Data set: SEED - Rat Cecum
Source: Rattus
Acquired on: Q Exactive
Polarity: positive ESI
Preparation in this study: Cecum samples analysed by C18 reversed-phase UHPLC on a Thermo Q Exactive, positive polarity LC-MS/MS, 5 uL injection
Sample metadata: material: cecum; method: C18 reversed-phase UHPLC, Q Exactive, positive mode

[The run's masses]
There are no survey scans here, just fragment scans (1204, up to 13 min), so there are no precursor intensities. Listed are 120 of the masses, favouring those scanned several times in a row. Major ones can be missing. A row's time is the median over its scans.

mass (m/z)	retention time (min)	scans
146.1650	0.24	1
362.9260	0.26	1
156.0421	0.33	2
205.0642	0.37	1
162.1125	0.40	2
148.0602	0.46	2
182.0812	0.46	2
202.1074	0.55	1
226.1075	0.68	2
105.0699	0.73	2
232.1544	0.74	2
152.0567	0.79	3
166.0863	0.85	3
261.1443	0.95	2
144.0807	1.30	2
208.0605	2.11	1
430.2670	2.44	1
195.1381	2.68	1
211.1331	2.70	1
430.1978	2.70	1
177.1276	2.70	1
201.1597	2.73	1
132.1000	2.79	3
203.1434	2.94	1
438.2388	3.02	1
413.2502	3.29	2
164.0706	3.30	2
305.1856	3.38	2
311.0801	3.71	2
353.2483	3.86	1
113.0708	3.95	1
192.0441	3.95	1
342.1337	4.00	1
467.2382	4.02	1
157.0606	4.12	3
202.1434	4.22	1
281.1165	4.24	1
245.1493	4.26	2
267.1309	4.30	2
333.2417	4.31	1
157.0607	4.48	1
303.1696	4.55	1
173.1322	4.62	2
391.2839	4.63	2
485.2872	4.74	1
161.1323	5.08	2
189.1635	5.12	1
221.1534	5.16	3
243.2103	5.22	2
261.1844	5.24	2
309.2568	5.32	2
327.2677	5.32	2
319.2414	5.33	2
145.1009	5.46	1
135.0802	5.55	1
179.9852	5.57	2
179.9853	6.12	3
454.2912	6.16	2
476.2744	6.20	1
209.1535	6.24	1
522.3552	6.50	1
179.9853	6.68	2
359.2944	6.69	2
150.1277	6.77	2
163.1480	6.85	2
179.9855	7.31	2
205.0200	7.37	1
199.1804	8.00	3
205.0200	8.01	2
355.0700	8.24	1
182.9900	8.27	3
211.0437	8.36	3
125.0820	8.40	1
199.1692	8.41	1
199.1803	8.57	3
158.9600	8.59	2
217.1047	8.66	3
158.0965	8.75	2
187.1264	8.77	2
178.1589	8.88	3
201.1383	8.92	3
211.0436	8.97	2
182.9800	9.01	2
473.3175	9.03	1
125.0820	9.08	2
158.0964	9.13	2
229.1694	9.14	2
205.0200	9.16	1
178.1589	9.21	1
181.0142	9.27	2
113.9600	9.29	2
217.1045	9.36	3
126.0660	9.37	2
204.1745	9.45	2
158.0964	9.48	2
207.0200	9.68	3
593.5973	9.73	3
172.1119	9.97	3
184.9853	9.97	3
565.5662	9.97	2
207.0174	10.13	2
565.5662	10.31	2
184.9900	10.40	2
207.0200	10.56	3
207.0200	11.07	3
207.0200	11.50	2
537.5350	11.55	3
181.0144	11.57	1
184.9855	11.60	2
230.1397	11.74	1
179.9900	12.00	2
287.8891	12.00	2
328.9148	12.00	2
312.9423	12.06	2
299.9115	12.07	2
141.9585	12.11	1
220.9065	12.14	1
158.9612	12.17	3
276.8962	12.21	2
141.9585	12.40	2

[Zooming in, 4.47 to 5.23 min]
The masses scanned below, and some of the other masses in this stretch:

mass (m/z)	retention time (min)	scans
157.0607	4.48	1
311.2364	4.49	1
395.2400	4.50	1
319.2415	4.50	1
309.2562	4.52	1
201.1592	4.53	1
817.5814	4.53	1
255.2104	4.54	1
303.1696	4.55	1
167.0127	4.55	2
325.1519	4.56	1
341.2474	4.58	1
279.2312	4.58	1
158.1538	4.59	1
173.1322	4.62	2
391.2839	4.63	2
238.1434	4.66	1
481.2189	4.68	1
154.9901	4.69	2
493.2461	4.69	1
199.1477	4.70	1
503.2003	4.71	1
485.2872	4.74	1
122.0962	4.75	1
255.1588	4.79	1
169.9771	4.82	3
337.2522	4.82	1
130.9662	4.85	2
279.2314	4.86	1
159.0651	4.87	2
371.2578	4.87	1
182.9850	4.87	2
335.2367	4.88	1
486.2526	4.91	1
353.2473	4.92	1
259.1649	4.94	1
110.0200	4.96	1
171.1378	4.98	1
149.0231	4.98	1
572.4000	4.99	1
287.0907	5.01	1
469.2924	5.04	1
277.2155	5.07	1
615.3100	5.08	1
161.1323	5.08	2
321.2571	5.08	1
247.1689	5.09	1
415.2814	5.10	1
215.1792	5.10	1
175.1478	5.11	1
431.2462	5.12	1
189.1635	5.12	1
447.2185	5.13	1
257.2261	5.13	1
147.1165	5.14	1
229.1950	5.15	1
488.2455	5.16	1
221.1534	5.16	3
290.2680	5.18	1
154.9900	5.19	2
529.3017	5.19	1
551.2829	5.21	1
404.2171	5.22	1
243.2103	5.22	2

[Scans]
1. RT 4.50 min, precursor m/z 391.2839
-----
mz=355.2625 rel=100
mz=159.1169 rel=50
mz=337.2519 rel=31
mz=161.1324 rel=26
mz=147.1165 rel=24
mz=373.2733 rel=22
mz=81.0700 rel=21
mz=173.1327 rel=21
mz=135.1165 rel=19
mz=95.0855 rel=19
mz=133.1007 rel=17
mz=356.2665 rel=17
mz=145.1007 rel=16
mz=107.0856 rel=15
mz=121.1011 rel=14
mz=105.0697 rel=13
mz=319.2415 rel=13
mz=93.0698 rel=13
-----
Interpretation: Ion C24H39O4+, likely [M+H]+ of C24H38O4; structure open. (p = 0.80). Class: Steroids and steroid derivatives.
Assigned peaks:
81.0700: C6H9+
93.0698: C7H9+
95.0855: C7H11+
105.0697: C8H9+
107.0856: C8H11+
121.1011: C9H13+
133.1007: C10H13+
135.1165: C10H15+
145.1007: C11H13+
147.1165: C11H15+
159.1169: C12H15+
161.1324: C12H17+
173.1327: C13H17+
319.2415: C24H31+
337.2519: C24H33O+ (3 H2O lost)
355.2625: C24H35O2+ (2 H2O lost)
373.2733: C24H37O3+ (H2O lost)
Possible structures (probability):
CC(CCC(=O)O)C1CCC2C3CC(=O)C4CC(O)CCC4(C)C3CCC12C as [M+H]+ 0.16
3beta,7beta-Dihydroxychol-5-en-24-oic Acid, CC(CCC(=O)O)C1CCC2C3C(O)C=C4CC(O)CCC4(C)C3CCC12C as [M+H]+ 0.06
Muricholic acid, CC(CCC(=O)O)C1CCC2C3C(O)C(O)C4CC(O)CCC4(C)C3CCC12C as [M+H-H2O]+ 0.04
12alpha-hydroxy-3-oxo-5beta-cholan-24-oate, CC(CCC(=O)O)C1CCC2C3CCC4CC(=O)CCC4(C)C3CC(O)C12C as [M+H]+ 0.04
not listed 0.70

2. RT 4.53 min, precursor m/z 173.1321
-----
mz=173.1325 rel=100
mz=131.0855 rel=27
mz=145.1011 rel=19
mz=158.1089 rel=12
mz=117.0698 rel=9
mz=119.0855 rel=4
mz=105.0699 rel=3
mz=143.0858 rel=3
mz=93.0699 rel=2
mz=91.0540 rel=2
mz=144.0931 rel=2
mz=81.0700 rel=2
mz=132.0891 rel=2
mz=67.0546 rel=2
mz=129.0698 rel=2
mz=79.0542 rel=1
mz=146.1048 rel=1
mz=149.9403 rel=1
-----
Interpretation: Ion formula C13H17+; adduct and structure open. Possibly formed in the source. (p = 1.00).
Assigned peaks:
67.0546: C5H7+
81.0700: C6H9+ (C7H8 lost)
91.0540: C7H7+ (C6H10 lost)
93.0699: C7H9+ (C6H8 lost)
105.0699: C8H9+ (C5H8 lost)
117.0698: C9H9+ (C4H8 lost)
119.0855: C9H11+ (C4H6 lost)
129.0698: C10H9+ (C3H8 lost)
131.0855: C10H11+ (C3H6 lost)
143.0858: C11H11+ (C2H6 lost)
145.1011: C11H13+ (C2H4 lost)
158.1089: C12H14+•
173.1325: C13H17+ (precursor)

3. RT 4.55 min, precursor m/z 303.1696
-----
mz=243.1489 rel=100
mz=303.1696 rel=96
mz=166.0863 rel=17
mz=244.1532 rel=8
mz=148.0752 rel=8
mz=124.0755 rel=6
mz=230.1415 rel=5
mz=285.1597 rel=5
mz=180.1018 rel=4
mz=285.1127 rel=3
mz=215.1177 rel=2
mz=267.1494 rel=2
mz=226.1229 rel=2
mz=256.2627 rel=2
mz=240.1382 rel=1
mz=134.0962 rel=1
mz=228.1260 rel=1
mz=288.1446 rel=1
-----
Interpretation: Tentatively CCC1=C(C)C(=O)NC1=Cc1[nH]c(C)c(CCC(=O)O)c1C or a related isomer (C17H22N2O3, [M+H]+). (p = 0.52). Class: Tetrapyrroles and derivatives.
Assigned peaks:
124.0755: C7H10NO+
148.0752: C9H10NO+
166.0863: C9H12NO2+
180.1018: C10H14NO2+
243.1489: C15H19N2O+ (C2H4O2 lost)
285.1597: C17H21N2O2+ (H2O lost)
303.1696: C17H23N2O3+ (precursor)
Possible structures for C17H22N2O3 [M+H]+ (probability):
CCC1=C(C)C(=O)NC1=Cc1[nH]c(C)c(CCC(=O)O)c1C 0.29
CCC1=C(CC)C(=Cc2[nH]cc(CCC(=O)O)c2C)NC1=O 0.05
CCC1=C(C)C(=O)NC1=Cc1cc(C)c(CCCC(=O)O)[nH]1 0.04
not listed 0.62

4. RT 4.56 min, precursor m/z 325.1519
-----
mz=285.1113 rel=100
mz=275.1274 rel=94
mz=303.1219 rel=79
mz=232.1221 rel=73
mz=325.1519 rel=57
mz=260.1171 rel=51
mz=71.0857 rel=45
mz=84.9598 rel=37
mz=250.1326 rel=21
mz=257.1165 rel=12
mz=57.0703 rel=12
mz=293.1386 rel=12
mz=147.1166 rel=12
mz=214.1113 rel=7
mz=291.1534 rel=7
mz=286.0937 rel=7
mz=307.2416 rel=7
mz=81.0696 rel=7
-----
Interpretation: Appears at about the same time as scan 3, and together they fit one molecule, C17H22N2O3, as [M+H]+ there and [M+Na]+ here. That would make the ion C17H22N2NaO3+.

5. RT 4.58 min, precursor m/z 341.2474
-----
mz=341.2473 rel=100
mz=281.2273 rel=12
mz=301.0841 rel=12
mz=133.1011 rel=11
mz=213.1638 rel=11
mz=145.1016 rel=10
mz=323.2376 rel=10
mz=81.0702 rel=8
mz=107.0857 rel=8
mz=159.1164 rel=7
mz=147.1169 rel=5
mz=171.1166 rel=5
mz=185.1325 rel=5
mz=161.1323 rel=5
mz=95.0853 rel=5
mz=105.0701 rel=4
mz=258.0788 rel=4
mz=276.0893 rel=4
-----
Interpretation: Ion C23H33O2+, likely [M+H-2H2O]+ of C23H36O4; structure open. (p = 0.89). Class: Steroids and steroid derivatives.
Assigned peaks:
81.0702: C6H9+
95.0853: C7H11+
105.0701: C8H9+
107.0857: C8H11+
133.1011: C10H13+
145.1016: C11H13+
147.1169: C11H15+
159.1164: C12H15+
161.1323: C12H17+
171.1166: C13H15+
185.1325: C14H17+
213.1638: C16H21+
281.2273: C21H29+ (C2H4O2 lost)
323.2376: C23H31O+ (H2O lost)
341.2473: C23H33O2+ (precursor)
Possible structures for C23H36O4 [M+H-2H2O]+ (probability):
CC(CC(=O)O)C1CCC2C3C=CC4CC(O)CCC4(C)C3CC(O)C12C 0.08
CC(CC(=O)O)C1C=CC2C3C(O)CC4CC(O)CCC4(C)C3CCC12C (in silico) 0.05
not listed 0.87

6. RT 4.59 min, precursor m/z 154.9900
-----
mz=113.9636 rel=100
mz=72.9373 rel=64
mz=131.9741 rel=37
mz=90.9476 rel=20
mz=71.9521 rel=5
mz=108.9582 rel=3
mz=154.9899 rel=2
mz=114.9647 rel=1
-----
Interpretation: Likely inorganic or metal-containing ion. (p = 0.80)

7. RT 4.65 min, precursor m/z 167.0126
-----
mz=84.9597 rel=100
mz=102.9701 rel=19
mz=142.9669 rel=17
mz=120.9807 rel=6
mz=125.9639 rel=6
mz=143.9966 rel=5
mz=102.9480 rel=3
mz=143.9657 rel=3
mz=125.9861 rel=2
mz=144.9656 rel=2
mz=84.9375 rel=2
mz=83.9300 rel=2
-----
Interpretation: Likely inorganic or metal-containing ion. (p = 0.80)

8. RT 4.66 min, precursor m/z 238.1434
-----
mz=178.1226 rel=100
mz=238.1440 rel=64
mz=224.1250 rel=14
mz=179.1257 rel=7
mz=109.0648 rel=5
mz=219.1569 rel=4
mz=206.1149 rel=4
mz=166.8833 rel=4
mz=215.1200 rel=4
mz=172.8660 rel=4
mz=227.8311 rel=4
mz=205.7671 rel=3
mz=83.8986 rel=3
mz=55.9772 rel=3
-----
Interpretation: Tentative composition C13H20NO3+. (p = 0.73).
Assigned peaks:
109.0648: C7H9O+
178.1226: C11H16NO+ (C2H4O2 lost)
238.1440: C13H20NO3+ (precursor)

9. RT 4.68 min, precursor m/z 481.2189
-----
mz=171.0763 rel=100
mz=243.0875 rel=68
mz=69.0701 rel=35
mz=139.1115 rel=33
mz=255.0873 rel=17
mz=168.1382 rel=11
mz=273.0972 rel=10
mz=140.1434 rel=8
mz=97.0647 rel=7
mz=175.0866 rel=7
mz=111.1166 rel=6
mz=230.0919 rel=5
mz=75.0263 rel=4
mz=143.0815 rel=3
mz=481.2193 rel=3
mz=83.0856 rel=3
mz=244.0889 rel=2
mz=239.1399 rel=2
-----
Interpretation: Formula candidates: C24H29N6O5+, score 0.23. Small ions: 171.0763 C7H11N2O3+, 168.1382 C10H18NO+, 140.1434 C9H18N+, 139.1115 C9H15O+, 111.1166 C8H15+, 97.0647 C6H9O+, 69.0701 C5H9+.

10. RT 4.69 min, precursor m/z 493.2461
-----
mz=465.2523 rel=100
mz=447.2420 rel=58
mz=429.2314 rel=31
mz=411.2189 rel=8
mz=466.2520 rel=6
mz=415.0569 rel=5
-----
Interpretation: Formula candidates: C23H41O9S+, score 0.20; C32H33N2O3+, score 0.12. Losses from the precursor: CO to 465.2523, CH2O2 to 447.2420, CH2O2 + H2O to 429.2314.

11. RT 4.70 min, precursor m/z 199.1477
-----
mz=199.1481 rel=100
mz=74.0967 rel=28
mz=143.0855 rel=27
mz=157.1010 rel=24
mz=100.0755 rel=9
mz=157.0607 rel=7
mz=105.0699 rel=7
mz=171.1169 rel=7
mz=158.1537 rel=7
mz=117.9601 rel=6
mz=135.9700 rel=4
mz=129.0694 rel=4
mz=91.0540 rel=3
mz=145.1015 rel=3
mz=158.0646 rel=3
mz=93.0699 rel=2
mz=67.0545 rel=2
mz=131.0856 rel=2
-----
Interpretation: Tentative composition C15H19+. Possibly formed in the source. (p = 0.64).
Assigned peaks:
67.0545: C5H7+
91.0540: C7H7+
93.0699: C7H9+
105.0699: C8H9+ (C7H10 lost)
129.0694: C10H9+ (C5H10 lost)
131.0856: C10H11+ (C5H8 lost)
143.0855: C11H11+ (C4H8 lost)
145.1015: C11H13+ (C4H6 lost)
157.1010: C12H13+ (C3H6 lost)
171.1169: C13H15+ (C2H4 lost)
199.1481: C15H19+ (precursor)

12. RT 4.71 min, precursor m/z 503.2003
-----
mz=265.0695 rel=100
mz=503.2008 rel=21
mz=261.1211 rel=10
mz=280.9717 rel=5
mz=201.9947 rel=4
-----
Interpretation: Tentative composition C24H28N6NaO5+. (p = 0.64).
Assigned peaks:
261.1211: C12H18N2NaO3+
265.0695: C12H10N4NaO2+
503.2008: C24H28N6NaO5+ (precursor)

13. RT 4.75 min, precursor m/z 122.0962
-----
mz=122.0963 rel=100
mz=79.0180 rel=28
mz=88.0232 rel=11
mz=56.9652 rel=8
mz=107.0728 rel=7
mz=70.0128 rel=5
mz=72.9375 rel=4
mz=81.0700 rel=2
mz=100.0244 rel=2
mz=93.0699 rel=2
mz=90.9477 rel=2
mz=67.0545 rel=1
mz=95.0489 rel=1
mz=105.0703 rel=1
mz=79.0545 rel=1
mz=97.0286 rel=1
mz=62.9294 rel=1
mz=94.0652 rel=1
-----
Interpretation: Ion C8H12N+, likely [M+H]+ of C8H11N; structure open.

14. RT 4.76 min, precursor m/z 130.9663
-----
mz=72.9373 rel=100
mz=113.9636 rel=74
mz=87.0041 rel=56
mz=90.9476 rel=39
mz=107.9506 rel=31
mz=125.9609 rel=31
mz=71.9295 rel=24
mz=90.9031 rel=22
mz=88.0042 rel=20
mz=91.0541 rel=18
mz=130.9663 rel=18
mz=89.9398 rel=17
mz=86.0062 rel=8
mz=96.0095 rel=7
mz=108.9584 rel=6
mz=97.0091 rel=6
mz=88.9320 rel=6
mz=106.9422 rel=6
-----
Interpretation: Likely inorganic or metal-containing ion. (p = 0.80)

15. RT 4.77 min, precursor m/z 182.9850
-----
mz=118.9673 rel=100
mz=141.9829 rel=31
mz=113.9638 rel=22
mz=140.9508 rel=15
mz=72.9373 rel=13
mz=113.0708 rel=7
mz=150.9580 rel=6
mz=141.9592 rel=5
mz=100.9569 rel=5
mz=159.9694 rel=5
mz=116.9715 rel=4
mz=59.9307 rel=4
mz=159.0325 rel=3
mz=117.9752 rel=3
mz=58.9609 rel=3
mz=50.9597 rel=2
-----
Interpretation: Likely inorganic or metal-containing ion. (p = 0.80)

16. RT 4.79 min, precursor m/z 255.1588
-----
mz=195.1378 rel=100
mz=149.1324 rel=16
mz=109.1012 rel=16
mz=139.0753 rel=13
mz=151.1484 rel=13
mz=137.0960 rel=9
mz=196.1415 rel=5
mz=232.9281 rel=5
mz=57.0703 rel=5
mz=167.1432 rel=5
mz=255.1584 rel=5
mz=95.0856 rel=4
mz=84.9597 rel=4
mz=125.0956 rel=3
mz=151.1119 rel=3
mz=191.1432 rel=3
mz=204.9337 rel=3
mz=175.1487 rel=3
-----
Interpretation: Ion C14H23O4+, likely [M+H]+ of C14H22O4; structure open. (p = 0.90).
Assigned peaks:
57.0703: C4H9+
95.0856: C7H11+
109.1012: C8H13+
137.0960: C9H13O+
139.0753: C8H11O2+
149.1324: C11H17+
151.1484: C11H19+
167.1432: C11H19O+ (C3H4O3 lost)
195.1378: C12H19O2+ (C2H4O2 lost)
255.1584: C14H23O4+ (precursor)

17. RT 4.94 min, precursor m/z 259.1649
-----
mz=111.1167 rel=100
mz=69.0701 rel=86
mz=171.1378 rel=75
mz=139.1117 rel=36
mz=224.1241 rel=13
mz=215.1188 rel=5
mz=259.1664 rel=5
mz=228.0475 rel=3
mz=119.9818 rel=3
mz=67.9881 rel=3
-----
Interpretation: Tentative composition C12H23N2O4+. (p = 0.53).
Assigned peaks:
69.0701: C5H9+
111.1167: C8H15+
139.1117: C9H15O+
171.1378: C10H19O2+ (C2H4N2O2 lost)
259.1664: C12H23N2O4+ (precursor)

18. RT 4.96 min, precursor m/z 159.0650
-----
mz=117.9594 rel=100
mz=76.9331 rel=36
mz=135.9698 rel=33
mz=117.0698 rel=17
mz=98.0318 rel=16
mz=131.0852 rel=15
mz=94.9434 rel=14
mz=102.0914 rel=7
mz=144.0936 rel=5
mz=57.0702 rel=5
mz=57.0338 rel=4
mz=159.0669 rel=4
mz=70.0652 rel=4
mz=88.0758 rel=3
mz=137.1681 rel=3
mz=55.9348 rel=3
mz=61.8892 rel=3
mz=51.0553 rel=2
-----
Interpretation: Likely inorganic or metal-containing ion. A better scan would help confirm this. (p = 0.78)

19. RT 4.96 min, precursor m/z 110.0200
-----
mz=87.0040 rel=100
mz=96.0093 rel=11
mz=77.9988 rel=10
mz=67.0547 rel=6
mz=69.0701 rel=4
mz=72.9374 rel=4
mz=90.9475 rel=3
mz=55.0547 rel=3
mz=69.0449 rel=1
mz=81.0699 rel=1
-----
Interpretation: Likely inorganic or metal-containing ion. A better scan would help confirm this. (p = 0.90)

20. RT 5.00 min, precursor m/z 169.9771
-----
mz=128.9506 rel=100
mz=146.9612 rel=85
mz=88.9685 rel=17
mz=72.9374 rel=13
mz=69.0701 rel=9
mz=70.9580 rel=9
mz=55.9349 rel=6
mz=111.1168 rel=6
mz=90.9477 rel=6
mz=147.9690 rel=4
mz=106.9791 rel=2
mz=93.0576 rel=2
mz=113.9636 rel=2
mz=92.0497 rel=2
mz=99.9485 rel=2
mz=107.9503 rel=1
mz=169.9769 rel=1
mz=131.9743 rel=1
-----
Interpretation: Likely inorganic or metal-containing ion. (p = 0.80)

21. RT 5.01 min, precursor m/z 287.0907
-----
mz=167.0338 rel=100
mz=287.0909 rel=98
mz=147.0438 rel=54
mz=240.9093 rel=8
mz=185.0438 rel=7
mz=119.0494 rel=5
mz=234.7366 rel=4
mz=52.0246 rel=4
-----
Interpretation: [M+H]+ of C16H14O5, probably Sakuranetin, COc1cc(O)c2c(c1)OC(c1ccc(O)cc1)CC2=O. (p = 0.73). Class: Flavonoids.
Assigned peaks:
119.0494: C8H7O+
147.0438: C9H7O2+
167.0338: C8H7O4+
185.0438: C8H9O5+
287.0909: C16H15O5+ (precursor)
Possible structures for C16H14O5 [M+H]+ (probability):
Sakuranetin, COc1cc(O)c2c(c1)OC(c1ccc(O)cc1)CC2=O 0.73
not listed 0.27

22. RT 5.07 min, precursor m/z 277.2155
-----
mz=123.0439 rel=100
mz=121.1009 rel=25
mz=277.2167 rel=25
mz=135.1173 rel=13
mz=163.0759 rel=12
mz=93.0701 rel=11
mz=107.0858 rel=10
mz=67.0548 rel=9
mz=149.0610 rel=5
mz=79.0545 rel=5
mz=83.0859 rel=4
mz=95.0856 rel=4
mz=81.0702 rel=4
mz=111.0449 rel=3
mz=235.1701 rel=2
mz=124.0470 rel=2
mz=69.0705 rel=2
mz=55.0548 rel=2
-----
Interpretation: Ion C18H29O2+, likely [M+H]+ of C18H28O2; structure open. A better scan would help confirm this. (p = 0.74).
Assigned peaks:
67.0548: C5H7+
79.0545: C6H7+
83.0859: C6H11+
93.0701: C7H9+
95.0856: C7H11+
107.0858: C8H11+
121.1009: C9H13+
123.0439: C7H7O2+
135.1173: C10H15+
163.0759: C10H11O2+
277.2167: C18H29O2+ (precursor)

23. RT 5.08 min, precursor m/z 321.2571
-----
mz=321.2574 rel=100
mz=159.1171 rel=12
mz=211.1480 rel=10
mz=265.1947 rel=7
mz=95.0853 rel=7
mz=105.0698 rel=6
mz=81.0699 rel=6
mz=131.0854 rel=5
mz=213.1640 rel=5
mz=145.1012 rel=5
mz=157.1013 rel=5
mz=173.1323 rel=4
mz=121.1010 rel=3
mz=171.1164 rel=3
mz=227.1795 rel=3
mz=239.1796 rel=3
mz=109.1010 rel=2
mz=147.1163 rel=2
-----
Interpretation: Tentative composition C24H33+. A better scan would help confirm this. (p = 0.74).
Assigned peaks:
81.0699: C6H9+
95.0853: C7H11+
105.0698: C8H9+
109.1010: C8H13+
121.1010: C9H13+
131.0854: C10H11+
145.1012: C11H13+
147.1163: C11H15+
157.1013: C12H13+
159.1171: C12H15+
171.1164: C13H15+
173.1323: C13H17+
211.1480: C16H19+
213.1640: C16H21+
227.1795: C17H23+ (C7H10 lost)
239.1796: C18H23+ (C6H10 lost)
265.1947: C20H25+ (C4H8 lost)
321.2574: C24H33+ (precursor)

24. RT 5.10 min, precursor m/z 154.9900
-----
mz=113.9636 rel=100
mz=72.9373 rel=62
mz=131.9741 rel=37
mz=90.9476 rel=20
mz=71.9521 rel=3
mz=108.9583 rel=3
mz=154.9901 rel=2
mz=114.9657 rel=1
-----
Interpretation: Likely inorganic or metal-containing ion. (p = 0.80)

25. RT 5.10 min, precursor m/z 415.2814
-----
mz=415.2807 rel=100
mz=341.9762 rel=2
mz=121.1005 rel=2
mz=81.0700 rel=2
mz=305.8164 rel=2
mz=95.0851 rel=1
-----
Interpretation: Tentative composition C24H40NaO4+. (p = 0.90).
Assigned peaks:
81.0700: C6H9+
95.0851: C7H11+
121.1005: C9H13+
415.2807: C24H40NaO4+ (precursor)
Possible structures for C24H40O4 [M+Na]+ (probability):
Dihydromerulinic acid A, CCCCCCCCCCCCCCCCCc1cc(O)cc(O)c1C(=O)O 0.11
4-hydroxy-6-(2-oxononadecyl)pyran-2-one, CCCCCCCCCCCCCCCCCC(=O)Cc1cc(O)cc(=O)o1 0.05
2-hydroxy-6-(12-hydroxyheptadecyl)benzoic acid, CCCCCC(O)CCCCCCCCCCCc1cccc(O)c1C(=O)O 0.04
not listed 0.80

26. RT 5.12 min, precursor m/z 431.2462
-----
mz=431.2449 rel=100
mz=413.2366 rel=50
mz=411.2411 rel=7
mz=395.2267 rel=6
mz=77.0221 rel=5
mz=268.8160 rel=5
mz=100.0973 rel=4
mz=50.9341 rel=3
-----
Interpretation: Losses from the precursor: H2O to 413.2366, HF to 411.2411.

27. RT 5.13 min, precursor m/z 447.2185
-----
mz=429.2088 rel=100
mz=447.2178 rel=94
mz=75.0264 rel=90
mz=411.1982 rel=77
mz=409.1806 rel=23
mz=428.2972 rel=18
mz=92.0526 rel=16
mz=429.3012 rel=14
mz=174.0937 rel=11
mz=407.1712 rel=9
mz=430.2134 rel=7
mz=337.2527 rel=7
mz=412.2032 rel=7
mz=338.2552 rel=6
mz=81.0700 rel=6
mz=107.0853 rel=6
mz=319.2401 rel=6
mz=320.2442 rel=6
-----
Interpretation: Losses from the precursor: H2O to 429.2088, 2 H2O to 411.1982. Small ions: 107.0853 C8H11+, 81.0700 C6H9+.

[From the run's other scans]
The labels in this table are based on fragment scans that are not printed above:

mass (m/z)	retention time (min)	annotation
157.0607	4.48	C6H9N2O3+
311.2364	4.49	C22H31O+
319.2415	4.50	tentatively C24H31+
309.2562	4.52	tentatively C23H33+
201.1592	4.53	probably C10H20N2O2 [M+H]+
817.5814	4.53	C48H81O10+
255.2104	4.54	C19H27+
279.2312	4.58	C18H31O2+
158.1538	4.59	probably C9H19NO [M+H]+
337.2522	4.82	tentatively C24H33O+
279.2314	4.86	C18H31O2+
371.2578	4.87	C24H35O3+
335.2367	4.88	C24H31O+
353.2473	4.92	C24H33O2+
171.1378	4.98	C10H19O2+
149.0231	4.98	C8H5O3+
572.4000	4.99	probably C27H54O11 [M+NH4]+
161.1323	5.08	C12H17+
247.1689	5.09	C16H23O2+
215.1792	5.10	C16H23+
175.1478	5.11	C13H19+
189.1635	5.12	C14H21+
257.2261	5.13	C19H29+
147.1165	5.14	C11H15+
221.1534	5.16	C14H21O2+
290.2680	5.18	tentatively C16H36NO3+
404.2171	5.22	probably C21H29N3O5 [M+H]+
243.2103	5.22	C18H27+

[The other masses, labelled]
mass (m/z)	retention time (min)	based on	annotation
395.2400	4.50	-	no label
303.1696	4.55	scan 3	tentatively CCC1=C(C)C(=O)NC1=Cc1[nH]c(C)c(CCC(=O)O)c1C or an isomer, C17H22N2O3 [M+H]+
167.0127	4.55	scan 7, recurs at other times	probably an inorganic or metal-containing ion (perhaps background, or a peak's tail)
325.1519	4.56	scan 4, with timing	probably [M+Na]+ of the molecule that gives 303.1696 (tentatively CCC1=C(C)C(=O)NC1=Cc1[nH]c(C)c(CCC(=O)O)c1C or an isomer)
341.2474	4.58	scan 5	probably C23H36O4 [M+H-2H2O]+
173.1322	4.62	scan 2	C13H17+
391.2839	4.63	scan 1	probably C24H38O4 [M+H]+
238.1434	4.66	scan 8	tentatively C13H20NO3+
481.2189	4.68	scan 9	no label
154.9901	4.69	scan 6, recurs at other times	probably an inorganic or metal-containing ion (perhaps background, or a peak's tail)
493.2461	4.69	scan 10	no label
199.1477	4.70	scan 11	tentatively C15H19+
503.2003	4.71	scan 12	tentatively C24H28N6NaO5+
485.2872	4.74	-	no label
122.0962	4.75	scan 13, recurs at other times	probably C8H11N [M+H]+ (perhaps background, or a peak's tail)
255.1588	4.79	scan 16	probably C14H22O4 [M+H]+
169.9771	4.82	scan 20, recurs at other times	probably an inorganic or metal-containing ion (perhaps background, or a peak's tail)
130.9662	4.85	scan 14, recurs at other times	probably an inorganic or metal-containing ion (perhaps background, or a peak's tail)
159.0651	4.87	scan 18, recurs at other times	probably an inorganic or metal-containing ion (perhaps background, or a peak's tail)
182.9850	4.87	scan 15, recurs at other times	probably an inorganic or metal-containing ion (perhaps background, or a peak's tail)
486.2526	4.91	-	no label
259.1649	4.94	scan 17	tentatively C12H23N2O4+
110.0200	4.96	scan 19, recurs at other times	probably an inorganic or metal-containing ion (perhaps background, or a peak's tail)
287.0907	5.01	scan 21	likely Sakuranetin, C16H14O5 [M+H]+
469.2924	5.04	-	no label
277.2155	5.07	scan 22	probably C18H28O2 [M+H]+
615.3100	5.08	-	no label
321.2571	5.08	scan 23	tentatively C24H33+
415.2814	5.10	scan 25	tentatively C24H40NaO4+
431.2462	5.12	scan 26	no label
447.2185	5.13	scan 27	no label
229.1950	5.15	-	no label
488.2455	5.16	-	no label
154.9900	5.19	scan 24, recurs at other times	probably an inorganic or metal-containing ion (perhaps background, or a peak's tail)
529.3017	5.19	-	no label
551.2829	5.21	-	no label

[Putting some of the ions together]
- At 4.55 min, 2 masses probably come from one molecule, tentatively CCC1=C(C)C(=O)NC1=Cc1[nH]c(C)c(CCC(=O)O)c1C or an isomer (C17H22N2O3): 303.1696 [M+H]+ and 325.1519 [M+Na]+.